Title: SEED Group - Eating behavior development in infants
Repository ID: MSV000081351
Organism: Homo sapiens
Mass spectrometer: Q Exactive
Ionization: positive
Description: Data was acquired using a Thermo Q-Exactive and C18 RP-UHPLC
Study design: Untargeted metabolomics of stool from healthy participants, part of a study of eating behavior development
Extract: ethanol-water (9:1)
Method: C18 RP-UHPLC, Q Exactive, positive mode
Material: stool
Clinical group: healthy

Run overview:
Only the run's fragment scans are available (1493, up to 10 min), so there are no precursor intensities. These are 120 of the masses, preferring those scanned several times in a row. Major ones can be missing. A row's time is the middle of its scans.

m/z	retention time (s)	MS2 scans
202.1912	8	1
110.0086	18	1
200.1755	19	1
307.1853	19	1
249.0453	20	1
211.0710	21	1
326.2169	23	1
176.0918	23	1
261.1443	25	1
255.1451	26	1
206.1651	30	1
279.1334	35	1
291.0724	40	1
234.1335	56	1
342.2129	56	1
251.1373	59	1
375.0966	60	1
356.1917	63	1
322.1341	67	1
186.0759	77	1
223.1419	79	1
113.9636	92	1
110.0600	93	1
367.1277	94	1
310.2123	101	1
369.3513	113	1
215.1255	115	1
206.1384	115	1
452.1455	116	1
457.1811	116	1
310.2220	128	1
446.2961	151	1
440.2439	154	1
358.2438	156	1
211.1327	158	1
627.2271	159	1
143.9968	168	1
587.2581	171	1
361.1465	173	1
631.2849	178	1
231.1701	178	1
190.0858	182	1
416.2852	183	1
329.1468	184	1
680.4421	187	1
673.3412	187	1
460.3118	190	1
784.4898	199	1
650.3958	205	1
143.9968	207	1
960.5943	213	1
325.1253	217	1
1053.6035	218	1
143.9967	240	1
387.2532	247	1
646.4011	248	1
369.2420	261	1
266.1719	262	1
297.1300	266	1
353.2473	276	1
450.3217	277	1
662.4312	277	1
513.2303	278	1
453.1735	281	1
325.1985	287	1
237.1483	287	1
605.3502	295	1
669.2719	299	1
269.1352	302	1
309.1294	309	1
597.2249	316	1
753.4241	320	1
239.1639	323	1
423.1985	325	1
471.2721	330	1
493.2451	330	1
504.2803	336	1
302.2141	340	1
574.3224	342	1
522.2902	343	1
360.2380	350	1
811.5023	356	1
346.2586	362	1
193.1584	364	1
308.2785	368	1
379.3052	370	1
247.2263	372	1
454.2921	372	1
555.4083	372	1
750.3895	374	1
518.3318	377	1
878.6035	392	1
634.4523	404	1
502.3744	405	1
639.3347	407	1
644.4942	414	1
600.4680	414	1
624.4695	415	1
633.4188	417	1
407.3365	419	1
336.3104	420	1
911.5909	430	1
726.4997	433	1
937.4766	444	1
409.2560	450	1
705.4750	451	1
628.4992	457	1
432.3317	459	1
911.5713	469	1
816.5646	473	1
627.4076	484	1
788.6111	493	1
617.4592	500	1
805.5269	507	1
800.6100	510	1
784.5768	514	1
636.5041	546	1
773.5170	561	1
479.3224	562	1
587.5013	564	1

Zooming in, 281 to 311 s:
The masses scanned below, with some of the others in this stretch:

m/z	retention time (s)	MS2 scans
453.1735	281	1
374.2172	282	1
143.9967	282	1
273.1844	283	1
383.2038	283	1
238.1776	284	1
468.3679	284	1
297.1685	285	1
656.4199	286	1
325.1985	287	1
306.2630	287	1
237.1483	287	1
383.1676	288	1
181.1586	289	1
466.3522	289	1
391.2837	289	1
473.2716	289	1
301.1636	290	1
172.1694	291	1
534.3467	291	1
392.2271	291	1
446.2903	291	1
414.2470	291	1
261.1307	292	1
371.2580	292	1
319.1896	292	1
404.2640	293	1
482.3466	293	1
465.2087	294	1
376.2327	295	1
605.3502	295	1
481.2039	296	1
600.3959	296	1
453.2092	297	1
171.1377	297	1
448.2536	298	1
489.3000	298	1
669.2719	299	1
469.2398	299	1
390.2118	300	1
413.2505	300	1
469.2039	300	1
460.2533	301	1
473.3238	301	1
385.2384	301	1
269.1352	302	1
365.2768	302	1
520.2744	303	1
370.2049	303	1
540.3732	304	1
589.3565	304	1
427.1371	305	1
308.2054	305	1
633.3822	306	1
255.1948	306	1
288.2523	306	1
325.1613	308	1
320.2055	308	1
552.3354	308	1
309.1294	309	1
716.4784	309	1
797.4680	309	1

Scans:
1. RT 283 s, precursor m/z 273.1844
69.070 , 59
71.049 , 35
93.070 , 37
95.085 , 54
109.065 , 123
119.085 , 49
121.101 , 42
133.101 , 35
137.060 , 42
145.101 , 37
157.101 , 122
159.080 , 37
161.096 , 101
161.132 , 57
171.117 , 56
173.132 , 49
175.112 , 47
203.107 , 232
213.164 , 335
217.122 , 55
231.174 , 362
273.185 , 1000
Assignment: The ion is C18H25O2+. (p = 1.00).
Peak formulas, by exact mass:
  69.070: C5H9+
  71.049: C4H7O+
  93.070: C7H9+ loss of C11H16O2
  95.085: C7H11+ loss of C11H14O2
  109.065: C7H9O+ loss of C11H16O
  119.085: C9H11+ loss of C9H14O2
  121.101: C9H13+ loss of C9H12O2
  137.060: C8H9O2+ loss of C10H16
  145.101: C11H13+ loss of C7H12O2
  157.101: C12H13+ loss of C6H12O2
  159.080: C11H11O+ loss of C7H14O
  161.096: C11H13O+ loss of C7H12O
  161.132: C12H17+ loss of C6H8O2
  171.117: C13H15+ loss of C5H10O2
  173.132: C13H17+ loss of C5H8O2
  175.112: C12H15O+ loss of C6H10O
  203.107: C13H15O2+ loss of C5H10
  213.164: C16H21+ loss of C2H4O2
  217.122: C14H17O2+ loss of C4H8
  231.174: C16H23O+ loss of C2H2O
  273.185: precursor

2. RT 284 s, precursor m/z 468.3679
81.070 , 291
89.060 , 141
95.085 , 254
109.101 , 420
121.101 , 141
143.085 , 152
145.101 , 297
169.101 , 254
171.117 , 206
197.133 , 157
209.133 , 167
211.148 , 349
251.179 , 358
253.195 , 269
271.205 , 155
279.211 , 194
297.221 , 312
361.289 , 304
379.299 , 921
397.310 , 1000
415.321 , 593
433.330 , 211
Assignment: Likely formula C27H46O5 ([M+NH4]+, ion C27H50NO5+). (p = 0.94). Class: Steroids and steroid derivatives.
Peak formulas, by exact mass:
  81.070: C6H9+
  95.085: C7H11+
  109.101: C8H13+
  121.101: C9H13+
  143.085: C11H11+
  145.101: C11H13+
  169.101: C13H13+
  171.117: C13H15+
  197.133: C15H17+
  209.133: C16H17+
  211.148: C16H19+
  251.179: C19H23+
  253.195: C19H25+
  379.299: C27H39O+
  397.310: C27H41O2+
  415.321: C27H43O3+ loss of 2 H2O + NH3
  433.330: C27H45O4+ loss of H2O + NH3

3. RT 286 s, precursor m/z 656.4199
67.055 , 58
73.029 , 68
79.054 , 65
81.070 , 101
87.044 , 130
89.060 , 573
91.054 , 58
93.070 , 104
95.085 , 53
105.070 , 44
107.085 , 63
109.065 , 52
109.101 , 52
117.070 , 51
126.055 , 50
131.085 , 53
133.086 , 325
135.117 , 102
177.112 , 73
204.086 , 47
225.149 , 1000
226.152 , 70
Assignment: Likely formula C31H58O13 ([M+NH4]+, ion C31H62NO13+). (p = 0.99).
Peak formulas, by exact mass:
  67.055: C5H7+
  73.029: C3H5O2+
  79.054: C6H7+
  81.070: C6H9+
  87.044: C4H7O2+
  89.060: C4H9O2+
  91.054: C7H7+
  93.070: C7H9+
  95.085: C7H11+
  105.070: C8H9+
  107.085: C8H11+
  109.065: C7H9O+
  109.101: C8H13+
  117.070: C9H9+
  131.085: C10H11+
  135.117: C10H15+
  177.112: C8H17O4+
  204.086: C8H14NO5+
  225.149: C13H21O3+

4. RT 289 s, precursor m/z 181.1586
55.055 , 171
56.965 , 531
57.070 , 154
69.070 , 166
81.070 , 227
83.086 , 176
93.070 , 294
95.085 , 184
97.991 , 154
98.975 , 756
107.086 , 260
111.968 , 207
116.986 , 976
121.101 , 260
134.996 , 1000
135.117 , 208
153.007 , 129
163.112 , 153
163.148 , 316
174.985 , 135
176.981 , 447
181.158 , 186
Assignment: The ion is C12H21O+. Some main peaks are unassigned, so the spectrum may be mixed.

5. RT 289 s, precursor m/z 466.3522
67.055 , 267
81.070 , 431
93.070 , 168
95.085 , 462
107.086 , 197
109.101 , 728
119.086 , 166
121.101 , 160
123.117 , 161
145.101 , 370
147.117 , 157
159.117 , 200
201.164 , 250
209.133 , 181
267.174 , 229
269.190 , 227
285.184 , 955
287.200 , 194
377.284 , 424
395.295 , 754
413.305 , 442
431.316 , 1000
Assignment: Likely formula C27H44O5 ([M+NH4]+, ion C27H48NO5+). (p = 0.96). Class: Steroids and steroid derivatives.
Possible structures for C27H44O5 [M+NH4]+ (probability):
  2-Deoxyecdysone, CC(C(O)CCC(C)(C)O)C1CCC2(O)C3=CC(=O)C4CC(O)CCC4(C)C3CCC12C 15%
  CC(C)CC1(O)CC(C)C2C1C(=O)C1C3C(O)C(O)C4CC(O)CCC4(C)C3CCC12C 9%
  22-Deoxyecdysone, CC(CCCC(C)(C)O)C1CCC2(O)C3=CC(=O)C4CC(O)C(O)CC4(C)C3CCC12C 5%
  none of these 71%
Peak formulas, by exact mass:
  67.055: C5H7+
  81.070: C6H9+
  93.070: C7H9+
  95.085: C7H11+
  107.086: C8H11+
  109.101: C8H13+
  119.086: C9H11+
  121.101: C9H13+
  123.117: C9H15+
  145.101: C11H13+
  147.117: C11H15+
  159.117: C12H15+
  201.164: C15H21+
  209.133: C16H17+
  377.284: C27H37O+
  395.295: C27H39O2+
  413.305: C27H41O3+ loss of 2 H2O + NH3
  431.316: C27H43O4+ loss of H2O + NH3

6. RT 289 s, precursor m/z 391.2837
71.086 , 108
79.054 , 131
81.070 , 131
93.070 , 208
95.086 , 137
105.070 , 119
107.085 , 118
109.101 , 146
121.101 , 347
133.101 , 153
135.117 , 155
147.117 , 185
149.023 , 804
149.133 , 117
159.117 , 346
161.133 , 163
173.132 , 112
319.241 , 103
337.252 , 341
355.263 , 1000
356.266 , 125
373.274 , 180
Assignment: The ion is C24H39O4+. (p = 1.00). Class: Steroids and steroid derivatives.
Peak formulas, by exact mass:
  71.086: C5H11+
  79.054: C6H7+
  81.070: C6H9+
  93.070: C7H9+
  95.086: C7H11+
  105.070: C8H9+
  107.085: C8H11+
  109.101: C8H13+
  121.101: C9H13+
  135.117: C10H15+
  147.117: C11H15+
  149.023: C8H5O3+
  149.133: C11H17+
  159.117: C12H15+
  161.133: C12H17+
  173.132: C13H17+
  319.241: C24H31+
  337.252: C24H33O+ loss of 3 H2O
  355.263: C24H35O2+ loss of 2 H2O
  373.274: C24H37O3+ loss of H2O

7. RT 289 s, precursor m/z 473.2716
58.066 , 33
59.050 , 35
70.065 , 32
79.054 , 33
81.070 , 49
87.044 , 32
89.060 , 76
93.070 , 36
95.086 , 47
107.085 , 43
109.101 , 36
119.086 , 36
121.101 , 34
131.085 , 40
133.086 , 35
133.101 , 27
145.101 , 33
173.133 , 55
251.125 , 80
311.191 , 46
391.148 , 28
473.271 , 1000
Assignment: By mass alone: 173.133 C13H17+, 145.101 C11H13+, 131.085 C10H11+, 121.101 C9H13+, 119.086 C9H11+, 109.101 C8H13+, 107.085 C8H11+, 95.086 C7H11+, 93.070 C7H9+, 89.060 C4H9O2+, 87.044 C4H7O2+, 81.070 C6H9+, 79.054 C6H7+, 70.065 C4H8N+, 59.050 C3H7O+, 58.066 C3H8N+. Often a marker: 89.060 (polyethylene glycol unit), 70.065 (proline immonium); isomers are possible.

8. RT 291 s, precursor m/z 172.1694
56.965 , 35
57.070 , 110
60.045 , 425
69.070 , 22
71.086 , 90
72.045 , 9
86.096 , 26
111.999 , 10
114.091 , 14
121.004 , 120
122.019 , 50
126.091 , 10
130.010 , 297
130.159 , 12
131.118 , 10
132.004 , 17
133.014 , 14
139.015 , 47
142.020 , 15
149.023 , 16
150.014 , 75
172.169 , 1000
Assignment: Likely formula C10H21NO ([M+H]+, ion C10H22NO+). (p = 0.99). Class: Carboxylic acids and derivatives.
Possible structures for C10H21NO [M+H]+ (probability):
  N-octylacetamide, CCCCCCCCNC(C)=O 18%
  N-(6-methylheptyl)acetamide, CC(=O)NCCCCCC(C)C 4%
  CCC(C)CCCCNC(C)=O (in silico) 3%
  none of these 75%
Peak formulas, by exact mass:
  57.070: C4H9+ loss of C6H13NO
  60.045: C2H6NO+ loss of C8H16
  69.070: C5H9+ loss of C5H13NO
  71.086: C5H11+ loss of C5H11NO
  86.096: C5H12N+ loss of C5H10O
  172.169: precursor

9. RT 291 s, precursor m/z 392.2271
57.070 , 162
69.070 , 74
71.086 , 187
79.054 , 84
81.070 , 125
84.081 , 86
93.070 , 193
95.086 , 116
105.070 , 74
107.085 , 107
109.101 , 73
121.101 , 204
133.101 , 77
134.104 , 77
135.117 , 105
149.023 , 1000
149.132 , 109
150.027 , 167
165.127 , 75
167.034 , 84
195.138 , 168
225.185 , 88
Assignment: Likely formula C18H30O8 ([M+NH4]+, ion C18H34NO8+). (p = 0.77).
Peak formulas, by exact mass:
  57.070: C4H9+
  69.070: C5H9+
  71.086: C5H11+
  79.054: C6H7+
  81.070: C6H9+
  93.070: C7H9+
  95.086: C7H11+
  105.070: C8H9+
  107.085: C8H11+
  109.101: C8H13+
  121.101: C9H13+
  135.117: C10H15+
  149.023: C8H5O3+
  149.132: C11H17+
  165.127: C11H17O+
  167.034: C8H7O4+
  195.138: C12H19O2+ loss of C6H15NO6
  225.185: C14H25O2+ loss of C4H9NO6

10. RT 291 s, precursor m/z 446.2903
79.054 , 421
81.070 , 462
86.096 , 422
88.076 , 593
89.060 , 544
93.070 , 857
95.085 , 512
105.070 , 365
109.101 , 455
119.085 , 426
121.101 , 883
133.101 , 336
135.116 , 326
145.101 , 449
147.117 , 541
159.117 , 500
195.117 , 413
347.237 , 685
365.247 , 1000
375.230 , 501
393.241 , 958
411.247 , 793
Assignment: The ion is C26H40NO5+. (p = 1.00).
Peak formulas, by exact mass:
  79.054: C6H7+
  81.070: C6H9+
  93.070: C7H9+
  95.085: C7H11+
  105.070: C8H9+
  109.101: C8H13+
  119.085: C9H11+
  121.101: C9H13+
  135.116: C10H15+
  145.101: C11H13+
  147.117: C11H15+
  159.117: C12H15+
  195.117: C15H15+
  347.237: C25H31O+
  365.247: C25H33O2+
  375.230: C26H31O2+
  393.241: C26H33O3+ loss of 2 H2O + NH3

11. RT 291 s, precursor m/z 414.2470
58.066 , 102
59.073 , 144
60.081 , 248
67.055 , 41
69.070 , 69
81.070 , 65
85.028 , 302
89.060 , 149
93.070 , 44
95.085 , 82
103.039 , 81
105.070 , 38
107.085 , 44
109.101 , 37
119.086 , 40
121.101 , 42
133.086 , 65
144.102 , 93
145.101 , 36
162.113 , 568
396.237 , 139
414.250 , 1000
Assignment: Likely formula C21H35NO7 ([M+H]+, ion C21H36NO7+). (p = 0.92).
Peak formulas, by exact mass:
  58.066: C3H8N+
  60.081: C3H10N+
  67.055: C5H7+
  69.070: C5H9+
  81.070: C6H9+
  85.028: C4H5O2+
  89.060: C4H9O2+
  93.070: C7H9+
  95.085: C7H11+
  103.039: C4H7O3+
  105.070: C8H9+
  107.085: C8H11+
  109.101: C8H13+
  119.086: C9H11+
  121.101: C9H13+
  144.102: C7H14NO2+
  145.101: C11H13+
  162.113: C7H16NO3+
  396.237: C21H34NO6+ loss of H2O
  414.250: precursor

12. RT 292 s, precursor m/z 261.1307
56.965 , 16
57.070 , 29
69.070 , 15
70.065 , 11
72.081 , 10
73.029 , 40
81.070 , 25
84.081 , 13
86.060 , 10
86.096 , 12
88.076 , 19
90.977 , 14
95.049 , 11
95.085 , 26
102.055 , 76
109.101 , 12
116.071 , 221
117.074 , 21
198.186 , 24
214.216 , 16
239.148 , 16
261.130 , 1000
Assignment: The ion is C10H22NaO6+. This ion alone may not settle the call.

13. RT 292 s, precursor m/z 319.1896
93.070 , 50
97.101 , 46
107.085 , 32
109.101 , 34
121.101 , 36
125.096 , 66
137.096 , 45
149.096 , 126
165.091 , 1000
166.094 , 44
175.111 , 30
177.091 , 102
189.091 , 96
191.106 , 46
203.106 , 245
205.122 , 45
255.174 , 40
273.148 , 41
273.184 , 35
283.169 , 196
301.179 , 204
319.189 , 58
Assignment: The ion is C19H27O4+. (p = 1.00).
Peak formulas, by exact mass:
  93.070: C7H9+
  97.101: C7H13+
  125.096: C8H13O+ loss of C11H14O3
  137.096: C9H13O+ loss of C10H14O3
  149.096: C10H13O+ loss of C9H14O3
  165.091: C10H13O2+ loss of C9H14O2
  177.091: C11H13O2+ loss of C8H14O2
  189.091: C12H13O2+ loss of C7H14O2
  191.106: C12H15O2+ loss of C7H12O2
  203.106: C13H15O2+ loss of C6H12O2
  205.122: C13H17O2+ loss of C6H10O2
  255.174: C18H23O+ loss of CH2O2 + H2O
  273.148: C17H21O3+ loss of C2H6O
  283.169: C19H23O2+ loss of 2 H2O
  301.179: C19H25O3+ loss of H2O
  319.189: precursor

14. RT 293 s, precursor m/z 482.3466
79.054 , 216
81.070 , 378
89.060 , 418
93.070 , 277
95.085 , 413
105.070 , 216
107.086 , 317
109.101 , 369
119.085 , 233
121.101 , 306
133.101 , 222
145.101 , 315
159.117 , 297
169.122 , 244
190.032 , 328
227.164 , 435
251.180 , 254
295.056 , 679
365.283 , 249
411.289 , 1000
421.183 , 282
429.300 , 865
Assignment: Likely formula C27H44O6 ([M+NH4]+, ion C27H48NO6+). (p = 0.84). Class: Steroids and steroid derivatives. This scan alone may not settle the call.
Peak formulas, by exact mass:
  79.054: C6H7+
  81.070: C6H9+
  93.070: C7H9+
  95.085: C7H11+
  105.070: C8H9+
  107.086: C8H11+
  109.101: C8H13+
  119.085: C9H11+
  121.101: C9H13+
  145.101: C11H13+
  159.117: C12H15+
  169.122: C10H17O2+
  227.164: C13H23O3+
  251.180: C19H23+
  365.283: C26H37O+
  411.289: C27H39O3+
  429.300: C27H41O4+ loss of 2 H2O + NH3

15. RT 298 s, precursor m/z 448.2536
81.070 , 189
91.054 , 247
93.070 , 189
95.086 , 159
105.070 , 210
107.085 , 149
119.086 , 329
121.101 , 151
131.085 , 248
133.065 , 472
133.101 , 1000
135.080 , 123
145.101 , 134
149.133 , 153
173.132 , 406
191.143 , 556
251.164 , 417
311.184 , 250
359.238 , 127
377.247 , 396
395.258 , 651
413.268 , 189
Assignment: Likely formula C21H34O9 ([M+NH4]+, ion C21H38NO9+). (p = 0.92).
Peak formulas, by exact mass:
  81.070: C6H9+
  91.054: C7H7+
  93.070: C7H9+
  95.086: C7H11+
  105.070: C8H9+
  107.085: C8H11+
  119.086: C9H11+
  121.101: C9H13+
  131.085: C10H11+
  133.065: C9H9O+
  135.080: C9H11O+
  145.101: C11H13+
  149.133: C11H17+
  173.132: C13H17+
  191.143: C13H19O+
  251.164: C15H23O3+ loss of C6H15NO6

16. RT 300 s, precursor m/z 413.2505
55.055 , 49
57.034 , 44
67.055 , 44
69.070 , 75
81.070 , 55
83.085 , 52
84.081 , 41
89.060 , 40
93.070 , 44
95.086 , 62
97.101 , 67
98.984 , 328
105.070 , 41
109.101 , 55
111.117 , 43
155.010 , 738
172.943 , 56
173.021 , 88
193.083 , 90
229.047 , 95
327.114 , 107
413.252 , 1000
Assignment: Ranked ion formulas (unconfirmed): C20H38NaO7+ 0.10. By mass alone: 111.117 C8H15+, 109.101 C8H13+, 105.070 C8H9+, 97.101 C7H13+, 95.086 C7H11+, 93.070 C7H9+, 89.060 C4H9O2+, 84.081 C5H10N+, 83.085 C6H11+, 81.070 C6H9+, 69.070 C5H9+, 67.055 C5H7+, 57.034 C3H5O+, 55.055 C4H7+.

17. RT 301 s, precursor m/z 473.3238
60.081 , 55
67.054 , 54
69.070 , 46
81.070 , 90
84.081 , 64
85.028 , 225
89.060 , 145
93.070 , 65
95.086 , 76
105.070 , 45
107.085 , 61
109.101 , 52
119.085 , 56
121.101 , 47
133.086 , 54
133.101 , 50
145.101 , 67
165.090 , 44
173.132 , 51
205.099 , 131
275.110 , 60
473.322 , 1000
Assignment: By mass alone: 173.132 C13H17+, 145.101 C11H13+, 121.101 C9H13+, 119.085 C9H11+, 109.101 C8H13+, 107.085 C8H11+, 105.070 C8H9+, 95.086 C7H11+, 93.070 C7H9+, 89.060 C4H9O2+, 85.028 C4H5O2+, 84.081 C5H10N+, 81.070 C6H9+, 69.070 C5H9+, 67.054 C5H7+, 60.081 C3H10N+. Often a marker: 89.060 (polyethylene glycol unit), 85.028 (the acylcarnitine marker), 84.081 (lysine or pipecolate immonium); isomers are possible.

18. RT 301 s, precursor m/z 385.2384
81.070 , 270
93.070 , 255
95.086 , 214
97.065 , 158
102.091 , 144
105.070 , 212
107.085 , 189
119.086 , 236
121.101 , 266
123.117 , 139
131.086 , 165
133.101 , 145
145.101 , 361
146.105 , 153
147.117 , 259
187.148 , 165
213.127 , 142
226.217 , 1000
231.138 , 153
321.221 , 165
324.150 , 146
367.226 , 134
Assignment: Ranked ion formulas (unconfirmed): C22H30FN4O+ 0.18. By mass alone: 147.117 C11H15+, 145.101 C11H13+, 131.086 C10H11+, 123.117 C9H15+, 121.101 C9H13+, 119.086 C9H11+, 107.085 C8H11+, 105.070 C8H9+, 102.091 C5H12NO+, 97.065 C6H9O+, 95.086 C7H11+, 93.070 C7H9+, 81.070 C6H9+.

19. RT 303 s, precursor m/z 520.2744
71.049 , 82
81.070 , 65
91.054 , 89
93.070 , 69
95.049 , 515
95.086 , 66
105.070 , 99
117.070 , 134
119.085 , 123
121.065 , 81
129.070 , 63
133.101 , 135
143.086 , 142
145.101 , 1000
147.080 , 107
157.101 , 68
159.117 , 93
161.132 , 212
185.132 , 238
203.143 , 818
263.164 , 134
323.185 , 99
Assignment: Likely formula C24H38O11 ([M+NH4]+, ion C24H42NO11+). (p = 0.93).
Peak formulas, by exact mass:
  71.049: C4H7O+
  81.070: C6H9+
  91.054: C7H7+
  93.070: C7H9+
  95.049: C6H7O+
  95.086: C7H11+
  105.070: C8H9+
  117.070: C9H9+
  119.085: C9H11+
  121.065: C8H9O+
  129.070: C10H9+
  143.086: C11H11+
  145.101: C11H13+
  147.080: C10H11O+
  157.101: C12H13+
  159.117: C12H15+
  161.132: C12H17+
  185.132: C14H17+
  203.143: C14H19O+
  263.164: C16H23O3+
  323.185: C18H27O5+ loss of C6H15NO6

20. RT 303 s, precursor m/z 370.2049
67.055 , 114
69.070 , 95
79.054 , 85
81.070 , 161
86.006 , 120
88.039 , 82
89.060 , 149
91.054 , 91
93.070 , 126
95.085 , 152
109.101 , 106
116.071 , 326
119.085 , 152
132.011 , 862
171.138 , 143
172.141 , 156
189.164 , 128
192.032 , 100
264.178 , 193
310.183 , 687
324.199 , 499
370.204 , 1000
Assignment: Likely formula C19H31NO4S ([M+H]+, ion C19H32NO4S+). (p = 0.88). Class: Carboxylic acids and derivatives.
Peak formulas, by exact mass:
  67.055: C5H7+
  69.070: C5H9+
  79.054: C6H7+
  81.070: C6H9+
  86.006: C3H4NS+
  88.039: C3H6NO2+
  91.054: C7H7+
  93.070: C7H9+
  95.085: C7H11+
  109.101: C8H13+
  116.071: C5H10NO2+
  119.085: C9H11+
  132.011: C4H6NO2S+
  171.138: C10H19O2+ loss of C9H13NO2S
  189.164: C14H21+ loss of C5H11NO4S
  192.032: C6H10NO4S+ loss of C13H22
  264.178: C16H26NS+ loss of C3H6O4
  310.183: C17H28NO2S+ loss of C2H4O2
  324.199: C18H30NO2S+ loss of CH2O2
  370.204: precursor

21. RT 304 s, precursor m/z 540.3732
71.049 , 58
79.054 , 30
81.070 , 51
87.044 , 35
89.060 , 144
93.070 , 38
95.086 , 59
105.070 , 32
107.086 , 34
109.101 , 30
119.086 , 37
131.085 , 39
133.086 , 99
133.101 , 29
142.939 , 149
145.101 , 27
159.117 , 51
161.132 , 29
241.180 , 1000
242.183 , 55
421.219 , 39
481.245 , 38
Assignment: Likely formula C26H50O10 ([M+NH4]+, ion C26H54NO10+). (p = 0.96).
Peak formulas, by exact mass:
  71.049: C4H7O+
  81.070: C6H9+
  89.060: C4H9O2+
  95.086: C7H11+
  159.117: C12H15+
  241.180: C14H25O3+

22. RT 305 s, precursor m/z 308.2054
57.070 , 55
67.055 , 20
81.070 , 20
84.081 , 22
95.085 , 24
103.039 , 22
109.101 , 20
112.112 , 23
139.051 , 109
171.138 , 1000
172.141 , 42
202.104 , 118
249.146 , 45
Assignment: Likely formula C14H26O6 ([M+NH4]+, ion C14H30NO6+). (p = 0.93).
Possible structures for C14H26O6 [M+NH4]+ (probability):
  2-[2-(2-octanoyloxyethoxy)ethoxy]acetic acid, CCCCCCCC(=O)OCCOCCOCC(=O)O 49%
  none of these 51%
Peak formulas, by exact mass:
  57.070: C4H9+
  171.138: C10H19O2+ loss of C4H11NO4

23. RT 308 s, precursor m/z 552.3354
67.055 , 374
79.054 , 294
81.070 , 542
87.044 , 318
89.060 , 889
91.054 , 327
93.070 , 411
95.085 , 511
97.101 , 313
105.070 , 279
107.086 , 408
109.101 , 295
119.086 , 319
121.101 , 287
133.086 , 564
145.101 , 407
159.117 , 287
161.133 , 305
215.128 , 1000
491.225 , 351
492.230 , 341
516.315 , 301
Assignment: The ion is C30H50NO6S+. (p = 0.95). Class: Steroids and steroid derivatives.
Peak formulas, by exact mass:
  67.055: C5H7+
  79.054: C6H7+
  81.070: C6H9+
  87.044: C4H7O2+
  91.054: C7H7+
  93.070: C7H9+
  95.085: C7H11+
  97.101: C7H13+
  105.070: C8H9+
  107.086: C8H11+
  109.101: C8H13+
  119.086: C9H11+
  121.101: C9H13+
  145.101: C11H13+
  159.117: C12H15+
  161.133: C12H17+
  215.128: C11H19O4+
  516.315: C30H46NO4S+ loss of 2 H2O

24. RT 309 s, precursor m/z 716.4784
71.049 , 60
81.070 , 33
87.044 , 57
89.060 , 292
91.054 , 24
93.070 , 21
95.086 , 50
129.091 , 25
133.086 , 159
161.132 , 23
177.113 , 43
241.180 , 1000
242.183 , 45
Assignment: Likely formula C34H66O14 ([M+NH4]+, ion C34H70NO14+). (p = 0.98).
Peak formulas, by exact mass:
  71.049: C4H7O+
  87.044: C4H7O2+
  89.060: C4H9O2+
  95.086: C7H11+
  177.113: C8H17O4+
  241.180: C14H25O3+

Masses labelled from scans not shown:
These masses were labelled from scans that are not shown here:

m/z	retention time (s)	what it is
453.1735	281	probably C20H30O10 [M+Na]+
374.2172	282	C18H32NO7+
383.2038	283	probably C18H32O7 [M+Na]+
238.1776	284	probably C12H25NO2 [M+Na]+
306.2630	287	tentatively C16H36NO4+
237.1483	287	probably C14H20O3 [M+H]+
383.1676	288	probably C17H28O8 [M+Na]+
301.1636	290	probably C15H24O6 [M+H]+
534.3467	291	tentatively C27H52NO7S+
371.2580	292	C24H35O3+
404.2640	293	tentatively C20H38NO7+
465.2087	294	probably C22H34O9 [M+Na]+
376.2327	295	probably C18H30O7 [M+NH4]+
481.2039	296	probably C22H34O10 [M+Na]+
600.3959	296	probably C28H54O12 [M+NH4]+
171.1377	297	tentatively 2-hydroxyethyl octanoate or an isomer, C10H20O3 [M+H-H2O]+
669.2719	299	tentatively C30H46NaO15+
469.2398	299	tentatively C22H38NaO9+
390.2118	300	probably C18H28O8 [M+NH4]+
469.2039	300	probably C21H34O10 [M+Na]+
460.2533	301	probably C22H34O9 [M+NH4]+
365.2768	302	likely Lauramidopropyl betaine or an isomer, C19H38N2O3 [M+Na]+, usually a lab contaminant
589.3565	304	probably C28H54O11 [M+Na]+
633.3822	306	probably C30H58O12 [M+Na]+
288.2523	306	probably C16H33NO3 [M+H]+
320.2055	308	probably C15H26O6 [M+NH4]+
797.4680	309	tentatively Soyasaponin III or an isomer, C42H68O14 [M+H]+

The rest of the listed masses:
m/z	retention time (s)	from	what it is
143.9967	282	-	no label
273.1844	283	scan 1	C18H25O2+
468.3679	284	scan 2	probably C27H46O5 [M+NH4]+
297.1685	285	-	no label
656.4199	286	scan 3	probably C31H58O13 [M+NH4]+
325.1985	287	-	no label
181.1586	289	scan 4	probably C12H21O+ (the spectrum may be mixed)
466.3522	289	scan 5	probably C27H44O5 [M+NH4]+
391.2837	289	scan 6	C24H39O4+
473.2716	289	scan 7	no label
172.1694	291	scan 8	probably C10H21NO [M+H]+
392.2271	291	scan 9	probably C18H30O8 [M+NH4]+
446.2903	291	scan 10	C26H40NO5+
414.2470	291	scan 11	probably C21H35NO7 [M+H]+
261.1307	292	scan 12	probably C10H22NaO6+
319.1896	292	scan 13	C19H27O4+
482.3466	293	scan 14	probably C27H44O6 [M+NH4]+
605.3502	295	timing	probably [M+Na]+ of the molecule that gives 600.3959 (C28H54O12)
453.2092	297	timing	probably [M+Na]+ of the molecule that gives 448.2536 (C21H34O9)
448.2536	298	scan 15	probably C21H34O9 [M+NH4]+
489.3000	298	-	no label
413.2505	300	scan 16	no label
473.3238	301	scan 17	no label
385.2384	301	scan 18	no label
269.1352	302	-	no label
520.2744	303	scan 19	probably C24H38O11 [M+NH4]+
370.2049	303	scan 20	probably C19H31NO4S [M+H]+
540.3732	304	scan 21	probably C26H50O10 [M+NH4]+
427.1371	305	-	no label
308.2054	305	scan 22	probably C14H26O6 [M+NH4]+
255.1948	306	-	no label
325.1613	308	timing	probably [M+Na]+ of the molecule that gives 320.2055 (C15H26O6)
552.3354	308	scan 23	C30H50NO6S+
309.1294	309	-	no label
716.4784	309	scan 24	probably C34H66O14 [M+NH4]+

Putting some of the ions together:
- At 296 s, 2 masses probably come from one molecule, C28H54O12: 600.3959 [M+NH4]+ and 605.3502 [M+Na]+.
- At 298 s, 2 masses probably come from one molecule, C21H34O9: 448.2536 [M+NH4]+ and 453.2092 [M+Na]+.
- At 308 s, 2 masses probably come from one molecule, C15H26O6: 320.2055 [M+NH4]+ and 325.1613 [M+Na]+.